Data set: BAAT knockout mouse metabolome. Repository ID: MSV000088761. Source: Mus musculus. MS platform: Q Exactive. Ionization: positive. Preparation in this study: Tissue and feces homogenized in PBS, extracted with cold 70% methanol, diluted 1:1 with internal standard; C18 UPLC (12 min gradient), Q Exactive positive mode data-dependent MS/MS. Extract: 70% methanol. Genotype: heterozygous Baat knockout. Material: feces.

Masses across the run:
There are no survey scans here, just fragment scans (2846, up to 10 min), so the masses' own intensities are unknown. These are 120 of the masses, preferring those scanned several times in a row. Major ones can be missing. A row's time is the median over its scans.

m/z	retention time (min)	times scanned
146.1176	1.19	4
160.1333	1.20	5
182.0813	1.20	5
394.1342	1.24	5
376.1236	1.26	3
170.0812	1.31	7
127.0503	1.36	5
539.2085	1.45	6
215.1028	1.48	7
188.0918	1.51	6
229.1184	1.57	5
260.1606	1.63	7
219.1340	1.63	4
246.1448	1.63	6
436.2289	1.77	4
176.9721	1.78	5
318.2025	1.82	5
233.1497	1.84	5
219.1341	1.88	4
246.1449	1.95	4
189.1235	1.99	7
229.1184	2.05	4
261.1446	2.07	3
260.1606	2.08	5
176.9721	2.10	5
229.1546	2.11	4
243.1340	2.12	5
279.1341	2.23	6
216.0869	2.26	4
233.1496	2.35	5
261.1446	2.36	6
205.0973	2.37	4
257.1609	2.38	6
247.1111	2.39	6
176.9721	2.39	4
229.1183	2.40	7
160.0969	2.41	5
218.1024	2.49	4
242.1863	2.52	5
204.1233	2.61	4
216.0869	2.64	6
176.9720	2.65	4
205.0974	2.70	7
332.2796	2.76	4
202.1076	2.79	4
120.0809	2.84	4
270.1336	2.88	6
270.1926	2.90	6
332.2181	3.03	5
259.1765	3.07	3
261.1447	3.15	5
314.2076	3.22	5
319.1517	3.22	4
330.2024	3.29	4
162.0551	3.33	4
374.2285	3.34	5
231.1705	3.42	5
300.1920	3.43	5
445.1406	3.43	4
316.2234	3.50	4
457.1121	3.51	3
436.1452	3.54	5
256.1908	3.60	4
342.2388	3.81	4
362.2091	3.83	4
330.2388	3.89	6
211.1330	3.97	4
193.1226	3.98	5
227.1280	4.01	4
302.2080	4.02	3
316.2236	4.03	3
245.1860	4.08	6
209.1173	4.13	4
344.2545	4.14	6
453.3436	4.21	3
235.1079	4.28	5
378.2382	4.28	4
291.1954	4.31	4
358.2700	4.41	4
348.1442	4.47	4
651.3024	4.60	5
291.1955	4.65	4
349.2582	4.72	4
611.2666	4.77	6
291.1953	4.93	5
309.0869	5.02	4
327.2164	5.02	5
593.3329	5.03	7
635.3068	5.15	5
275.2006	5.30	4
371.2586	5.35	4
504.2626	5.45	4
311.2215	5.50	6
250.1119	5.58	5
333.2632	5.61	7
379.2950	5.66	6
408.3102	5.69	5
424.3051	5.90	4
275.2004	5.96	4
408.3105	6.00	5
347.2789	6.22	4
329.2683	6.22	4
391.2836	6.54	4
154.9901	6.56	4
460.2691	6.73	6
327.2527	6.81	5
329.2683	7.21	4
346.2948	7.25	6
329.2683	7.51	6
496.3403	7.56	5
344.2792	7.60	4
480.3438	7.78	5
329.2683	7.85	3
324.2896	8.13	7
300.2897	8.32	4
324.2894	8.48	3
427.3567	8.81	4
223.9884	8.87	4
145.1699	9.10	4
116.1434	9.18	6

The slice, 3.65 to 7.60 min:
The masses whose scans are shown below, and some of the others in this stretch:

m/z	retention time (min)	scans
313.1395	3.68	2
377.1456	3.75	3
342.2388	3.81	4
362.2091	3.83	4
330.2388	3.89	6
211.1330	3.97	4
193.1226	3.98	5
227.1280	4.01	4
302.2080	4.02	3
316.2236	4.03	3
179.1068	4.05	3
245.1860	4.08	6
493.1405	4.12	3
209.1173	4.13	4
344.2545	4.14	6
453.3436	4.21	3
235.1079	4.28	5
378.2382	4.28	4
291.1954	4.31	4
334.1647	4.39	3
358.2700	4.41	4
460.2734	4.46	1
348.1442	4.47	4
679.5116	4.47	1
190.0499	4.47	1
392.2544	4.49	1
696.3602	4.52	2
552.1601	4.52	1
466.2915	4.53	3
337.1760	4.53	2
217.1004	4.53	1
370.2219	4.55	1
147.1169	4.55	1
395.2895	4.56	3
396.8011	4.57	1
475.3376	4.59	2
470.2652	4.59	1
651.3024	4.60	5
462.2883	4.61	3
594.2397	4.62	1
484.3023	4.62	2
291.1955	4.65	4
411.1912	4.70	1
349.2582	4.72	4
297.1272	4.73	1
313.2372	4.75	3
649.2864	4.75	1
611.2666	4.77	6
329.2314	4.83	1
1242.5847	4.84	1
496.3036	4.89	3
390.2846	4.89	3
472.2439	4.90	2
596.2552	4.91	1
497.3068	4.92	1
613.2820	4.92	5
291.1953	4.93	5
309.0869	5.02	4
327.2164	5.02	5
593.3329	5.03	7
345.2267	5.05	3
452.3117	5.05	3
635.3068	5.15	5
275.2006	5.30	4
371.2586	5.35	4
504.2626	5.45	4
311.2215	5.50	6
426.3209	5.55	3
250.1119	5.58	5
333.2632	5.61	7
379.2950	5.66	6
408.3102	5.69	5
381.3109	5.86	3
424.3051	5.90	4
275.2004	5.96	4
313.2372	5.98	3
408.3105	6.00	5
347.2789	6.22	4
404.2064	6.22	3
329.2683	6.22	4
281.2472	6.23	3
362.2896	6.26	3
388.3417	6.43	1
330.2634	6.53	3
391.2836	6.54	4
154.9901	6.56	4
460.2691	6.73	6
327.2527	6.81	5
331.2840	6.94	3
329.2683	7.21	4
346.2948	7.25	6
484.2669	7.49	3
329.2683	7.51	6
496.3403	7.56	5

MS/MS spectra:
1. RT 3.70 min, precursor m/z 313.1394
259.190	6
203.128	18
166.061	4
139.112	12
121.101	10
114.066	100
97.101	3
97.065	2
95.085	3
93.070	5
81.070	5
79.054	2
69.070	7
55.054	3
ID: Ion formula C14H21N2O6+; adduct and structure open. This scan alone may not settle the call.

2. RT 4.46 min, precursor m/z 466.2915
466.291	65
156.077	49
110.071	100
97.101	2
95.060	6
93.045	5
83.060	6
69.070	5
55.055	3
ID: Tentative composition C24H40N3O6+. (p = 0.64).
Assigned peaks:
  69.070 C5H9+
  83.060 C4H7N2+
  93.045 C5H5N2+
  95.060 C5H7N2+
  110.071 C5H8N3+
  156.077 C6H10N3O2+
  466.291 C24H40N3O6+ precursor

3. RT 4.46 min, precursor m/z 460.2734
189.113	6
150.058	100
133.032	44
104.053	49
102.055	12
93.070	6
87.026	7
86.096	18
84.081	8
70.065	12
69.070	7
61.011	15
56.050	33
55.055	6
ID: Tentative composition C23H42NO6S+. (p = 0.76).
Assigned peaks:
  55.055 C4H7+
  56.050 C3H6N+
  61.011 C2H5S+
  69.070 C5H9+
  70.065 C4H8N+
  84.081 C5H10N+
  86.096 C5H12N+
  87.026 C4H7S+
  93.070 C7H9+
  102.055 C4H8NO2+
  104.053 C4H10NS+
  133.032 C5H9O2S+
  150.058 C5H12NO2S+
  189.113 C9H17O4+

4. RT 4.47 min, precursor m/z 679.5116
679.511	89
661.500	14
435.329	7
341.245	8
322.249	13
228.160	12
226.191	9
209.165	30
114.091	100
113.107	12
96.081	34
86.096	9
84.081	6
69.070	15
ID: Likely O=C1CCCCCNC(=O)CCCCCNC(=O)CCCCCNC(=O)CCCCCNC(=O)CCCCCNC(=O)CCCCCN1 (C36H66N6O6, [M+H]+). (p = 0.73). Likely class: Lactams.
Ranked candidates for C36H66N6O6 [M+H]+:
  O=C1CCCCCNC(=O)CCCCCNC(=O)CCCCCNC(=O)CCCCCNC(=O)CCCCCNC(=O)CCCCCN1 0.73
  other 0.27
Assigned peaks:
  69.070 C5H9+
  84.081 C5H10N+
  86.096 C5H12N+
  96.081 C6H10N+
  113.107 C6H13N2+
  114.091 C6H12NO+
  209.165 C12H21N2O+
  226.191 C12H24N3O+
  228.160 C12H22NO3+
  322.249 C18H32N3O2+
  341.245 C19H29N6+
  435.329 C19H43N6O5+
  661.500 C36H65N6O5+ (loss of H2O)
  679.511 C36H67N6O6+ precursor

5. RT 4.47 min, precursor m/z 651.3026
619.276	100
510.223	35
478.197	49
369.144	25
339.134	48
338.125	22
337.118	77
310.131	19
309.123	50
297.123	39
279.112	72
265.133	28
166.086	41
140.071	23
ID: Ion C34H43N4O9+, likely [M+H]+ of C34H42N4O9; structure open. (p = 0.81).
Ranked candidates for C34H42N4O9 [M+H]+:
  COC(=O)C1C(=O)c2c([nH]c(CC3NC(=O)C(C)=C3CCO)c2C)C1c1[nH]c(CC2NC(=O)C(CCO)=C2C)c(C)c1CCC(=O)O (in silico) 0.06
  COC(=O)C1C(=O)c2c([nH]c(Cc3[nH]c(C=O)c(C)c3CCO)c2C)C1c1[nH]c(CC2NC(=O)C(CO)C2C)c(C)c1CCC(=O)O (in silico) 0.04
  other 0.90
Assigned peaks:
  140.071 C7H10NO2+
  166.086 C9H12NO2+
  265.133 C17H17N2O+
  279.112 C17H15N2O2+
  297.123 C17H17N2O3+
  309.123 C18H17N2O3+
  310.131 C18H18N2O3+•
  337.118 C19H17N2O4+
  338.125 C19H18N2O4+•
  339.134 C19H19N2O4+
  369.144 C20H21N2O5+
  478.197 C26H28N3O6+
  510.223 C27H32N3O7+
  619.276 C33H39N4O8+ (loss of CH4O)

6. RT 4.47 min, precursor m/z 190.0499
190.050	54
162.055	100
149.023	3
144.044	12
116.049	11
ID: Likely Kynurenic acid, O=C(O)c1cc(=O)c2ccccc2[nH]1 (C10H7NO3, [M+H]+). (p = 0.79).
Ranked candidates for C10H7NO3 [M+H]+:
  Kynurenic acid, O=C(O)c1cc(=O)c2ccccc2[nH]1 0.79
  8-hydroxy-2-quinolinecarboxylic acid, O=C(O)c1ccc2cccc(O)c2n1 0.05
  other 0.16
Assigned peaks:
  116.049 C8H6N+ (loss of C2H2O3)
  144.044 C9H6NO+ (loss of CH2O2)
  162.055 C9H8NO2+ (loss of CO)
  190.050 C10H8NO3+ precursor

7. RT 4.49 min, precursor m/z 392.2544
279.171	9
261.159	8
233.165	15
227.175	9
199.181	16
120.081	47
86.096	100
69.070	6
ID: Tentatively Leu-Leu-Phe, CC(C)CC(N)C(=O)NC(CC(C)C)C(=O)NC(Cc1ccccc1)C(=O)O or a related isomer (C21H33N3O4, [M+H]+). (p = 0.52).
Ranked candidates for C21H33N3O4 [M+H]+:
  Leu-Leu-Phe, CC(C)CC(N)C(=O)NC(CC(C)C)C(=O)NC(Cc1ccccc1)C(=O)O 0.21
  Ile-Leu-Phe, CCC(C)C(N)C(=O)NC(CC(C)C)C(=O)NC(Cc1ccccc1)C(=O)O 0.05
  Leu-Ile-Phe, CCC(C)C(NC(=O)C(N)CC(C)C)C(=O)NC(Cc1ccccc1)C(=O)O 0.05
  Ile-Ile-Phe, CCC(C)C(N)C(=O)NC(C(=O)NC(Cc1ccccc1)C(=O)O)C(C)CC 0.04
  other 0.65
Assigned peaks:
  69.070 C5H9+
  86.096 C5H12N+
  120.081 C8H10N+
  199.181 C11H23N2O+
  227.175 C12H23N2O2+
  233.165 C14H21N2O+
  261.159 C15H21N2O2+
  279.171 C15H23N2O3+

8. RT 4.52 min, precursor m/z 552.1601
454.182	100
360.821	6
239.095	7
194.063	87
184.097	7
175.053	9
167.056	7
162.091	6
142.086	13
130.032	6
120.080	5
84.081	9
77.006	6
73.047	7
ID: Losses from the precursor: H3PO4 to 454.182. Fragments with one fitting formula: 142.086 C7H12NO2+, 120.080 C8H10N+, 84.081 C5H10N+.

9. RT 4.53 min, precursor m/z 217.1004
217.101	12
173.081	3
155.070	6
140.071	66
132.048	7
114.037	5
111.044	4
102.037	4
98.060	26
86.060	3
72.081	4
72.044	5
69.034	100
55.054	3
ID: Ion C9H17N2O2S+, likely [M+H]+ of C9H16N2O2S; structure open. (p = 0.84). Likely class: Carboxylic acids and derivatives.
Assigned peaks:
  69.034 C4H5O+
  72.044 C3H6NO+
  98.060 C5H8NO+
  114.037 C5H8NS+
  132.048 C5H10NOS+ (loss of C4H7NO)
  140.071 C7H10NO2+ (loss of C2H7NS)
  217.101 C9H17N2O2S+ precursor

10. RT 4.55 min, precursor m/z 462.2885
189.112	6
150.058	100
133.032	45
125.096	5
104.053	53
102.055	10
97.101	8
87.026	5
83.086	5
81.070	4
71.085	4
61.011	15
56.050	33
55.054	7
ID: Tentative composition C23H44NO6S+. (p = 0.72).
Assigned peaks:
  55.054 C4H7+
  56.050 C3H6N+
  61.011 C2H5S+
  71.085 C5H11+
  81.070 C6H9+
  83.086 C6H11+
  87.026 C4H7S+
  97.101 C7H13+
  102.055 C4H8NO2+
  104.053 C4H10NS+
  125.096 C8H13O+
  133.032 C5H9O2S+
  150.058 C5H12NO2S+
  189.112 C9H17O4+

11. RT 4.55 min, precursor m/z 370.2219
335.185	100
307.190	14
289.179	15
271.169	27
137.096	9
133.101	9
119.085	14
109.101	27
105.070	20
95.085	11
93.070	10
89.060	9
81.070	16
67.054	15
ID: Ion C19H32NO6+, likely [M+NH4]+ of C19H28O6; structure open. (p = 0.71).
Assigned peaks:
  67.054 C5H7+
  81.070 C6H9+
  89.060 C4H9O2+
  93.070 C7H9+
  95.085 C7H11+
  105.070 C8H9+
  109.101 C8H13+
  119.085 C9H11+
  133.101 C10H13+
  137.096 C9H13O+
  271.169 C18H23O2+
  289.179 C18H25O3+
  307.190 C18H27O4+ (loss of CH5NO2)
  335.185 C19H27O5+ (loss of H2O + NH3)

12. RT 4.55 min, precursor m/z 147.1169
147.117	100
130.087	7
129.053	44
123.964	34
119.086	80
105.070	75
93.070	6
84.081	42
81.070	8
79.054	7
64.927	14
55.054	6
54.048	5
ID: Losses from the precursor: C2H4 to 119.086, C3H6 to 105.070. Fragments with one fitting formula: 119.086 C9H11+, 105.070 C8H9+, 93.070 C7H9+, 81.070 C6H9+, 79.054 C6H7+, 55.054 C4H7+.

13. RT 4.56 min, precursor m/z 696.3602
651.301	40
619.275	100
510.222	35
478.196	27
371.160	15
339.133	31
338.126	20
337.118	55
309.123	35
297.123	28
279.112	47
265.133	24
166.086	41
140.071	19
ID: Losses from the precursor: C2H7N to 651.301. Fragments with one fitting formula: 140.071 C7H10NO2+.

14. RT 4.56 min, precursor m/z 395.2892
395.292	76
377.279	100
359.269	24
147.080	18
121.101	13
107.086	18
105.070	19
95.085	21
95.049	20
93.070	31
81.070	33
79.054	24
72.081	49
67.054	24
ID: Tentative composition C22H39N2O4+. This scan alone may not settle the call. (p = 0.81).
Assigned peaks:
  67.054 C5H7+
  72.081 C4H10N+
  79.054 C6H7+
  81.070 C6H9+
  93.070 C7H9+
  95.049 C6H7O+
  95.085 C7H11+
  105.070 C8H9+
  107.086 C8H11+
  121.101 C9H13+
  147.080 C10H11O+
  359.269 C22H35N2O2+ (loss of 2 H2O)
  377.279 C22H37N2O3+ (loss of H2O)
  395.292 C22H39N2O4+ precursor

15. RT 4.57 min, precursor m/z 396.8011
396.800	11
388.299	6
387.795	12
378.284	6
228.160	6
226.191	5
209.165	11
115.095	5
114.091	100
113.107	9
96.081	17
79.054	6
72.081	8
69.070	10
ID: Fragments with one fitting formula: 114.091 C6H12NO+, 113.107 C6H13N2+, 96.081 C6H10N+, 79.054 C6H7+, 72.081 C4H10N+, 69.070 C5H9+.

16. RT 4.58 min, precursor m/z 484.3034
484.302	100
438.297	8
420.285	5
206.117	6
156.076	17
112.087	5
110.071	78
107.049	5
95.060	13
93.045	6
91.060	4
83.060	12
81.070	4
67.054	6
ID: Ion C24H42N3O7+, likely [M+H]+ of C24H41N3O7; structure open. (p = 0.81).
Assigned peaks:
  67.054 C5H7+
  81.070 C6H9+
  83.060 C4H7N2+
  93.045 C5H5N2+
  95.060 C5H7N2+
  107.049 C7H7O+
  110.071 C5H8N3+
  112.087 C5H10N3+
  156.076 C6H10N3O2+
  206.117 C12H16NO2+
  420.285 C23H38N3O4+ (loss of CH2O2 + H2O)
  438.297 C23H40N3O5+ (loss of CH2O2)
  484.302 C24H42N3O7+ precursor

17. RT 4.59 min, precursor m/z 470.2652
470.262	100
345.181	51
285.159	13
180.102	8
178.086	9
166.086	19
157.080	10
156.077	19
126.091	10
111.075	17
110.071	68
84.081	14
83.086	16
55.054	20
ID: Fragments with one fitting formula: 166.086 C9H12NO2+, 156.077 C6H10N3O2+, 126.091 C7H12NO+, 110.071 C5H8N3+, 84.081 C5H10N+, 83.086 C6H11+, 55.054 C4H7+. Formula candidates: C26H36N3O5+ 0.34.

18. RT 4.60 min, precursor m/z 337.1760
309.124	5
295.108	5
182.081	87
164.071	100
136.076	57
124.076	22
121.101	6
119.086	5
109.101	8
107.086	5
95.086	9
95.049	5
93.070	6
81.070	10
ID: Tentative composition C17H25N2O5+. Another ion of the same compound would help confirm this. (p = 0.87).
Assigned peaks:
  81.070 C6H9+
  93.070 C7H9+
  95.049 C6H7O+
  95.086 C7H11+
  107.086 C8H11+
  109.101 C8H13+
  119.086 C9H11+
  121.101 C9H13+
  124.076 C7H10NO+
  136.076 C8H10NO+
  164.071 C9H10NO2+
  182.081 C9H12NO3+

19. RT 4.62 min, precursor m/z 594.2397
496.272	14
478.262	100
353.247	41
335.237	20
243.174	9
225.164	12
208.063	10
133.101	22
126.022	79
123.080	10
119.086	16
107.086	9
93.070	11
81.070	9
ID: Ion C26H44NO10S2+, likely [M+H]+ of C26H43NO10S2; structure open. (p = 0.87).
Ranked candidates for C26H43NO10S2 [M+H]+:
  CC(CCC(=O)NCCS(=O)(=O)O)C1CCC2C3C(OS(=O)(=O)O)CC4CC(=O)CCC4(C)C3CC(O)C12C (in silico) 0.08
  CC(CCC(=O)NCCS(=O)(=O)O)C1CCC2C3C(O)C=C4CC(OS(=O)(=O)O)CCC4(C)C3CC(O)C12C 0.07
  CC(CCC(=O)NCCS(=O)(=O)O)C1CCC2C3C(O)CC4CC(=O)CCC4(C)C3CC(OS(=O)(=O)O)C12C (in silico) 0.06
  other 0.79
Assigned peaks:
  81.070 C6H9+
  93.070 C7H9+
  107.086 C8H11+
  119.086 C9H11+
  123.080 C8H11O+
  126.022 C2H8NO3S+
  133.101 C10H13+
  208.063 C7H14NO4S+
  225.164 C17H21+
  243.174 C17H23O+
  335.237 C24H31O+
  353.247 C24H33O2+
  496.272 C26H42NO6S+ (loss of H2O4S)

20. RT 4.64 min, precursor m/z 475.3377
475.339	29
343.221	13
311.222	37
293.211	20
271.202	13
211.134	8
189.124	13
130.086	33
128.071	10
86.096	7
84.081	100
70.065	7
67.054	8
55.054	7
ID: Tentative composition C24H47N2O7+. (p = 0.69).
Assigned peaks:
  55.054 C4H7+
  67.054 C5H7+
  70.065 C4H8N+
  84.081 C5H10N+
  86.096 C5H12N+
  128.071 C6H10NO2+
  130.086 C6H12NO2+
  189.124 C8H17N2O3+
  211.134 C12H19O3+
  271.202 C14H27N2O3+
  311.222 C18H31O4+
  343.221 C17H31N2O5+
  475.339 C24H47N2O7+ precursor

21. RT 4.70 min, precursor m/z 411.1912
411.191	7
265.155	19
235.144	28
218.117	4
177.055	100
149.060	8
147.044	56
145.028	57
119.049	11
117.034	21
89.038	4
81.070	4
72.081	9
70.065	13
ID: Likely COc1cc(C=CC(=O)NCCCCNC(=O)C=Cc2ccc(O)cc2)ccc1O (C23H26N2O5, [M+H]+). (p = 0.73). Likely class: Cinnamic acids and derivatives.
Ranked candidates for C23H26N2O5 [M+H]+:
  COc1cc(C=CC(=O)NCCCCNC(=O)C=Cc2ccc(O)cc2)ccc1O 0.73
  Coumaroyl feruloylputrescine, COc1cc(C=CC(=O)N(CCCCN)C(=O)C=Cc2ccc(O)cc2)ccc1O 0.04
  other 0.23
Assigned peaks:
  70.065 C4H8N+
  72.081 C4H10N+
  89.038 C7H5+
  117.034 C8H5O+
  119.049 C8H7O+ from *C=Cc1ccc(O)cc1
  145.028 C9H5O2+
  147.044 C9H7O2+ coumaroyl acylium
  149.060 C9H9O2+
  177.055 C10H9O3+ feruloyl acylium
  218.117 C13H16NO2+ from *CCCCNC(=O)C=Cc1ccc(O)cc1
  235.144 C13H19N2O2+ from *NCCCCNC(=O)C=Cc1ccc(O)cc1
  265.155 C14H21N2O3+
  411.191 C23H27N2O5+ precursor

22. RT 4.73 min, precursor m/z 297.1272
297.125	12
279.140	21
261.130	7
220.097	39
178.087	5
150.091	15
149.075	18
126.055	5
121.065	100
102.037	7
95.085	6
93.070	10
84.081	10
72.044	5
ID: Ion C14H21N2O3S+, likely [M+H]+ of C14H20N2O3S; structure open. (p = 0.87).
Assigned peaks:
  72.044 C3H6NO+
  84.081 C5H10N+
  93.070 C7H9+
  95.085 C7H11+
  102.037 C4H8NS+
  121.065 C8H9O+
  126.055 C6H8NO2+
  149.075 C5H13N2OS+
  150.091 C9H12NO+
  178.087 C10H12NO2+
  220.097 C12H14NO3+ (loss of C2H7NS)
  297.125 C14H21N2O3S+ precursor

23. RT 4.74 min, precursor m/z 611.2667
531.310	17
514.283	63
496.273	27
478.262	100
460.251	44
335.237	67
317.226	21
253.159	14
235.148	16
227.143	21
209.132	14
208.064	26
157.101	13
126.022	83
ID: Ion C26H47N2O10S2+, likely [M+NH4]+ of C26H43NO10S2; structure open. (p = 0.85).
Ranked candidates for C26H43NO10S2 [M+NH4]+:
  CC(CCC(=O)NCCS(=O)(=O)O)C1CCC2C3C(=O)CC4CC(OS(=O)(=O)O)CCC4(C)C3CC(O)C12C (in silico) 0.06
  CC(CCC(=O)NCCS(=O)(=O)O)C1CCC2C3C(OS(=O)(=O)O)CC4CC(=O)CCC4(C)C3CC(O)C12C (in silico) 0.04
  other 0.90
Assigned peaks:
  126.022 C2H8NO3S+
  157.101 C12H13+
  208.064 C7H14NO4S+
  227.143 C16H19O+
  514.283 C26H44NO7S+ (loss of H3NO3S)
  531.310 C26H47N2O7S+ (loss of SO3)

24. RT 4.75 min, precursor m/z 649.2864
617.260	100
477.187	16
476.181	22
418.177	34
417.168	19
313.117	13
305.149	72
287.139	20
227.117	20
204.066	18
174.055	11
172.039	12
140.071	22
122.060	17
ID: Tentative composition C34H41N4O9+. (p = 0.71).
Assigned peaks:
  122.060 C7H8NO+
  140.071 C7H10NO2+
  172.039 C10H6NO2+
  174.055 C10H8NO2+
  204.066 C11H10NO3+
  227.117 C14H15N2O+
  287.139 C16H19N2O3+
  305.149 C16H21N2O4+
  313.117 C17H17N2O4+
  417.168 C26H25O5+
  418.177 C24H24N3O4+
  476.181 C26H26N3O6+
  477.187 C23H29N2O9+
  617.260 C33H37N4O8+ (loss of CH4O)

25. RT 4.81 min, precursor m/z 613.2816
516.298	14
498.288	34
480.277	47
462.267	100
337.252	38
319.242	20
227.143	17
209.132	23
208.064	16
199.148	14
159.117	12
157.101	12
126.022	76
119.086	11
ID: Ion formula C26H49N2O10S2+; adduct and structure open. (p = 0.97).
Assigned peaks:
  119.086 C9H11+
  126.022 C2H8NO3S+
  157.101 C12H13+
  159.117 C12H15+
  199.148 C15H19+
  208.064 C7H14NO4S+
  227.143 C16H19O+
  516.298 C26H46NO7S+ (loss of H3NO3S)

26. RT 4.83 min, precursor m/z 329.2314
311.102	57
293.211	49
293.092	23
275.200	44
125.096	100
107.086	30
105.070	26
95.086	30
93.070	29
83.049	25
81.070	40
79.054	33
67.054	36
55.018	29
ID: Tentatively the lipid FA 18:2;O3 (C18H32O5, [M+H]+). (p = 0.53).
Assigned peaks:
  55.018 C3H3O+
  67.054 C5H7+
  79.054 C6H7+
  81.070 C6H9+
  83.049 C5H7O+
  93.070 C7H9+
  95.086 C7H11+
  105.070 C8H9+
  107.086 C8H11+
  125.096 C8H13O+
  275.200 C18H27O2+ (loss of 3 H2O)
  293.211 C18H29O3+ (loss of 2 H2O)

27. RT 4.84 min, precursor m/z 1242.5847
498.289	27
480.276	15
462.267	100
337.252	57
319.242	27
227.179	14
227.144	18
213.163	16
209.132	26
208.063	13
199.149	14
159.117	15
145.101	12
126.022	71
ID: Fragments with one fitting formula: 159.117 C12H15+, 145.101 C11H13+.

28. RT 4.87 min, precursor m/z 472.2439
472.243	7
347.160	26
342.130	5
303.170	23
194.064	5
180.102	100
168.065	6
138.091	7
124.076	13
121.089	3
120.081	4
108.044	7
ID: Tentative composition C25H34N3O6+. Another ion of the same compound would help confirm this. (p = 0.69).
Assigned peaks:
  108.044 C6H6NO+
  120.081 C8H10N+
  124.076 C7H10NO+
  138.091 C8H12NO+
  168.065 C8H10NO3+
  180.102 C10H14NO2+
  303.170 C17H23N2O3+
  347.160 C18H23N2O5+
  472.243 C25H34N3O6+ precursor

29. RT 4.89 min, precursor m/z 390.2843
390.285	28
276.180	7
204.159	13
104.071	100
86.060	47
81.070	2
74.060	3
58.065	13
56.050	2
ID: Tentative composition C20H40NO6+. This scan alone may not settle the call. (p = 0.72).
Assigned peaks:
  58.065 C3H8N+
  86.060 C4H8NO+
  104.071 C4H10NO2+
  204.159 C10H22NO3+
  276.180 C13H26NO5+
  390.285 C20H40NO6+ precursor

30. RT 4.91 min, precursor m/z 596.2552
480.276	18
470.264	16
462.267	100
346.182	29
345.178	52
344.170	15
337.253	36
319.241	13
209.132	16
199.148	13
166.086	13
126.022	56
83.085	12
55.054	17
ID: Ion formula C26H46NO10S2+; adduct and structure open. (p = 0.94).
Assigned peaks:
  55.054 C4H7+
  83.085 C6H11+
  126.022 C2H8NO3S+
  166.086 C9H12NO2+
  199.148 C15H19+
  209.132 C16H17+
  319.241 C24H31+
  337.253 C24H33O+
  344.170 C16H26NO7+

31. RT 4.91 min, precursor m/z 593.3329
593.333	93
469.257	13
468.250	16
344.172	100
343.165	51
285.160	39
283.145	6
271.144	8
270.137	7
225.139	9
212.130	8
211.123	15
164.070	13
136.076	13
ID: Ion C33H45N4O6+, likely [M+H]+ of C33H44N4O6; structure open. (p = 0.74).
Ranked candidates for C33H44N4O6 [M+H]+:
  CCC1=C(C)C(CC2=NC(=Cc3[nH]c(CC4NC(=O)C(C)C4CC)c(C)c3CCC(=O)O)C(CCC(=O)O)=C2C)NC1=O (in silico) 0.17
  other 0.83
Assigned peaks:
  136.076 C8H10NO+
  164.070 C9H10NO2+
  211.123 C14H15N2+
  225.139 C15H17N2+
  271.144 C16H19N2O2+
  283.145 C17H19N2O2+
  285.160 C17H21N2O2+
  343.165 C19H23N2O4+
  344.172 C19H24N2O4+•
  468.250 C26H34N3O5+
  593.333 C33H45N4O6+ precursor

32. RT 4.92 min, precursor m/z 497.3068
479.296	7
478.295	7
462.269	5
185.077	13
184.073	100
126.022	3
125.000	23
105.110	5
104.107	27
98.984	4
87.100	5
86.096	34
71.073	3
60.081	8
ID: Tentatively the lipid PC 15:0 (C23H46NO8P, [M+H]+). The selected precursor is its M+1 isotope peak. (p = 0.64)

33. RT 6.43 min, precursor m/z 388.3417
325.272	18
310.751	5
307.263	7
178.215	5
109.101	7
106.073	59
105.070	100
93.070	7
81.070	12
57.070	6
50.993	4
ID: Fragments with one fitting formula: 109.101 C8H13+, 105.070 C8H9+, 93.070 C7H9+, 81.070 C6H9+, 57.070 C4H9+.

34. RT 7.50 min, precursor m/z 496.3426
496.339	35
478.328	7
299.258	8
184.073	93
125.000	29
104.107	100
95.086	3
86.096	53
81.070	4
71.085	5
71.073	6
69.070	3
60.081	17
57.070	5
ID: Formula candidates: C31H46NO4+ 0.89. If right, neutral C31H45NO4, [M+H]+. Under C31H46NO4+: assigned product ions: 299.258 C18H35O3+, 104.107 C5H14NO+, 86.096 C5H12N+, 71.085 C5H11+, 60.081 C3H10N+, 57.070 C4H9+.

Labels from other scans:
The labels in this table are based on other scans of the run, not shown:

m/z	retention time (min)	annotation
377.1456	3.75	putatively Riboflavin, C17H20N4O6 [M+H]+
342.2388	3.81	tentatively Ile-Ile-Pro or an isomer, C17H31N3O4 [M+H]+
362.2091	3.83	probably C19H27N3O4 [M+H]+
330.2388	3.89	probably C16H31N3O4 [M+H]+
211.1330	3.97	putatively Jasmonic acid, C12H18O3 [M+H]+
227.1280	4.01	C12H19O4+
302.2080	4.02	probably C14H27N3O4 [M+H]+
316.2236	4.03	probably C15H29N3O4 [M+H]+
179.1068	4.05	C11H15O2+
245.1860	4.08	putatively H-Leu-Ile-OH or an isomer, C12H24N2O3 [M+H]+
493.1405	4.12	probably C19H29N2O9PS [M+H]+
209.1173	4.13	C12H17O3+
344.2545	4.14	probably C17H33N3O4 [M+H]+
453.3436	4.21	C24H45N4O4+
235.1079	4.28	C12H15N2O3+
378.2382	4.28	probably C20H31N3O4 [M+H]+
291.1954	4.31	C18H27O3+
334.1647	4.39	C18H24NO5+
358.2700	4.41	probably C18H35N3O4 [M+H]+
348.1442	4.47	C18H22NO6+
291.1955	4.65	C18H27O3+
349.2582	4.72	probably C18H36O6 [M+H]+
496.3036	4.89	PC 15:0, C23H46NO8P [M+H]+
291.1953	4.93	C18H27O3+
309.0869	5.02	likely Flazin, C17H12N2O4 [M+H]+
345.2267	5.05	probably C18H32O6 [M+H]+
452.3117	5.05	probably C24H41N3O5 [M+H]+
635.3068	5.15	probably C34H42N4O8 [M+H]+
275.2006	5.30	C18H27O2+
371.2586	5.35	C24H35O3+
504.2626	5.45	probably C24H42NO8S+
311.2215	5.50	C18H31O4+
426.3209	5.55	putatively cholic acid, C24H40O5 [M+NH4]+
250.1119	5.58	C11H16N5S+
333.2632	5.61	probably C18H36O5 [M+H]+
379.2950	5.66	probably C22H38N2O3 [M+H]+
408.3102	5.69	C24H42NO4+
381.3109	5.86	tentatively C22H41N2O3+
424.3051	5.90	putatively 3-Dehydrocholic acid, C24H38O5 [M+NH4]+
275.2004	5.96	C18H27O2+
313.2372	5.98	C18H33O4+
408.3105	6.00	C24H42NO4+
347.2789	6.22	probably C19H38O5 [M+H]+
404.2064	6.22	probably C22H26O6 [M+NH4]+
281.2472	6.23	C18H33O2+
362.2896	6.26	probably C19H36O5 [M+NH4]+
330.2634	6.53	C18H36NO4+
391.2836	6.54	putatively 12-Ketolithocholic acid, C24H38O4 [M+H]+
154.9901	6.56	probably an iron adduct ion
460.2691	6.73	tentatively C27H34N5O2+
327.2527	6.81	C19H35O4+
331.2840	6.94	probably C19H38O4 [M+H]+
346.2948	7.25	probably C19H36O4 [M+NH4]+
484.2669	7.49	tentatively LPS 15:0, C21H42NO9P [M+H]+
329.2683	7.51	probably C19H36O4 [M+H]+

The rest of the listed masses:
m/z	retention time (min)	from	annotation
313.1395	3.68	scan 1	probably C14H21N2O6+
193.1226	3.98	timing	probably [M+H-H2O]+ of the molecule that gives 211.1330 (putatively Jasmonic acid)
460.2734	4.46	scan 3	tentatively C23H42NO6S+
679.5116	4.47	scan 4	likely O=C1CCCCCNC(=O)CCCCCNC(=O)CCCCCNC(=O)CCCCCNC(=O)CCCCCNC(=O)CCCCCN1, C36H66N6O6 [M+H]+, usually a lab contaminant
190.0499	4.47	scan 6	likely Kynurenic acid, C10H7NO3 [M+H]+
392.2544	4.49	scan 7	tentatively Leu-Leu-Phe or an isomer, C21H33N3O4 [M+H]+
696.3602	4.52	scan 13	unlabelled
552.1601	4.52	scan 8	unlabelled
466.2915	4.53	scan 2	tentatively C24H40N3O6+
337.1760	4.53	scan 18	tentatively C17H25N2O5+
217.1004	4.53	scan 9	probably C9H16N2O2S [M+H]+
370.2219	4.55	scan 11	probably C19H28O6 [M+NH4]+
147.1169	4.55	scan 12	unlabelled
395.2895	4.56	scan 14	tentatively C22H39N2O4+
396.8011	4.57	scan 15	unlabelled
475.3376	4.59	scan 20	tentatively C24H47N2O7+
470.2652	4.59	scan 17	unlabelled
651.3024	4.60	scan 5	probably C34H42N4O9 [M+H]+
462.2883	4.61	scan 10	tentatively C23H44NO6S+
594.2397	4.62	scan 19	probably C26H43NO10S2 [M+H]+
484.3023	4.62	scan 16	probably C24H41N3O7 [M+H]+
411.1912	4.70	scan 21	likely COc1cc(C=CC(=O)NCCCCNC(=O)C=Cc2ccc(O)cc2)ccc1O, C23H26N2O5 [M+H]+
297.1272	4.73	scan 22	probably C14H20N2O3S [M+H]+
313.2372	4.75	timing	probably [M+H-2H2O]+ of the molecule that gives 349.2582 (C18H36O6)
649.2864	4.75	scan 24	tentatively C34H41N4O9+
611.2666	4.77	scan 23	probably C26H43NO10S2 [M+NH4]+
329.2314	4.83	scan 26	tentatively FA 18:2;O3, C18H32O5 [M+H]+
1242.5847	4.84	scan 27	unlabelled
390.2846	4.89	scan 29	tentatively C20H40NO6+
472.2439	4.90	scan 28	tentatively C25H34N3O6+
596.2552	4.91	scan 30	C26H46NO10S2+
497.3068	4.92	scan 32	perhaps an isotope peak of C23H47NO8P+
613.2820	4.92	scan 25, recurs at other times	C26H49N2O10S2+ (perhaps background, or a peak's tail)
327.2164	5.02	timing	probably [M+H-H2O]+ of the molecule that gives 345.2267 (C18H32O6)
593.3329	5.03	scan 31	probably C33H44N4O6 [M+H]+
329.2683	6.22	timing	probably [M+H-H2O]+ of the molecule that gives 347.2789 (C19H38O5)
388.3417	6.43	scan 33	unlabelled
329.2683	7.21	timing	probably [M+H]+ of the molecule that gives 346.2948 (C19H36O4)
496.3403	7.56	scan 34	unlabelled

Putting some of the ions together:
- At 3.97 min, 2 masses probably come from one molecule, putatively Jasmonic acid (C12H18O3): 211.1330 [M+H]+ and 193.1226 [M+H-H2O]+.
- At 4.72 min, 2 masses probably come from one molecule, C18H36O6: 349.2582 [M+H]+ and 313.2372 [M+H-2H2O]+.
- At 5.05 min, 2 masses probably come from one molecule, C18H32O6: 345.2267 [M+H]+ and 327.2164 [M+H-H2O]+.
- At 6.22 min, 2 masses probably come from one molecule, C19H38O5: 347.2789 [M+H]+ and 329.2683 [M+H-H2O]+.
- At 7.25 min, 2 masses probably come from one molecule, C19H36O4: 346.2948 [M+NH4]+ and 329.2683 [M+H]+.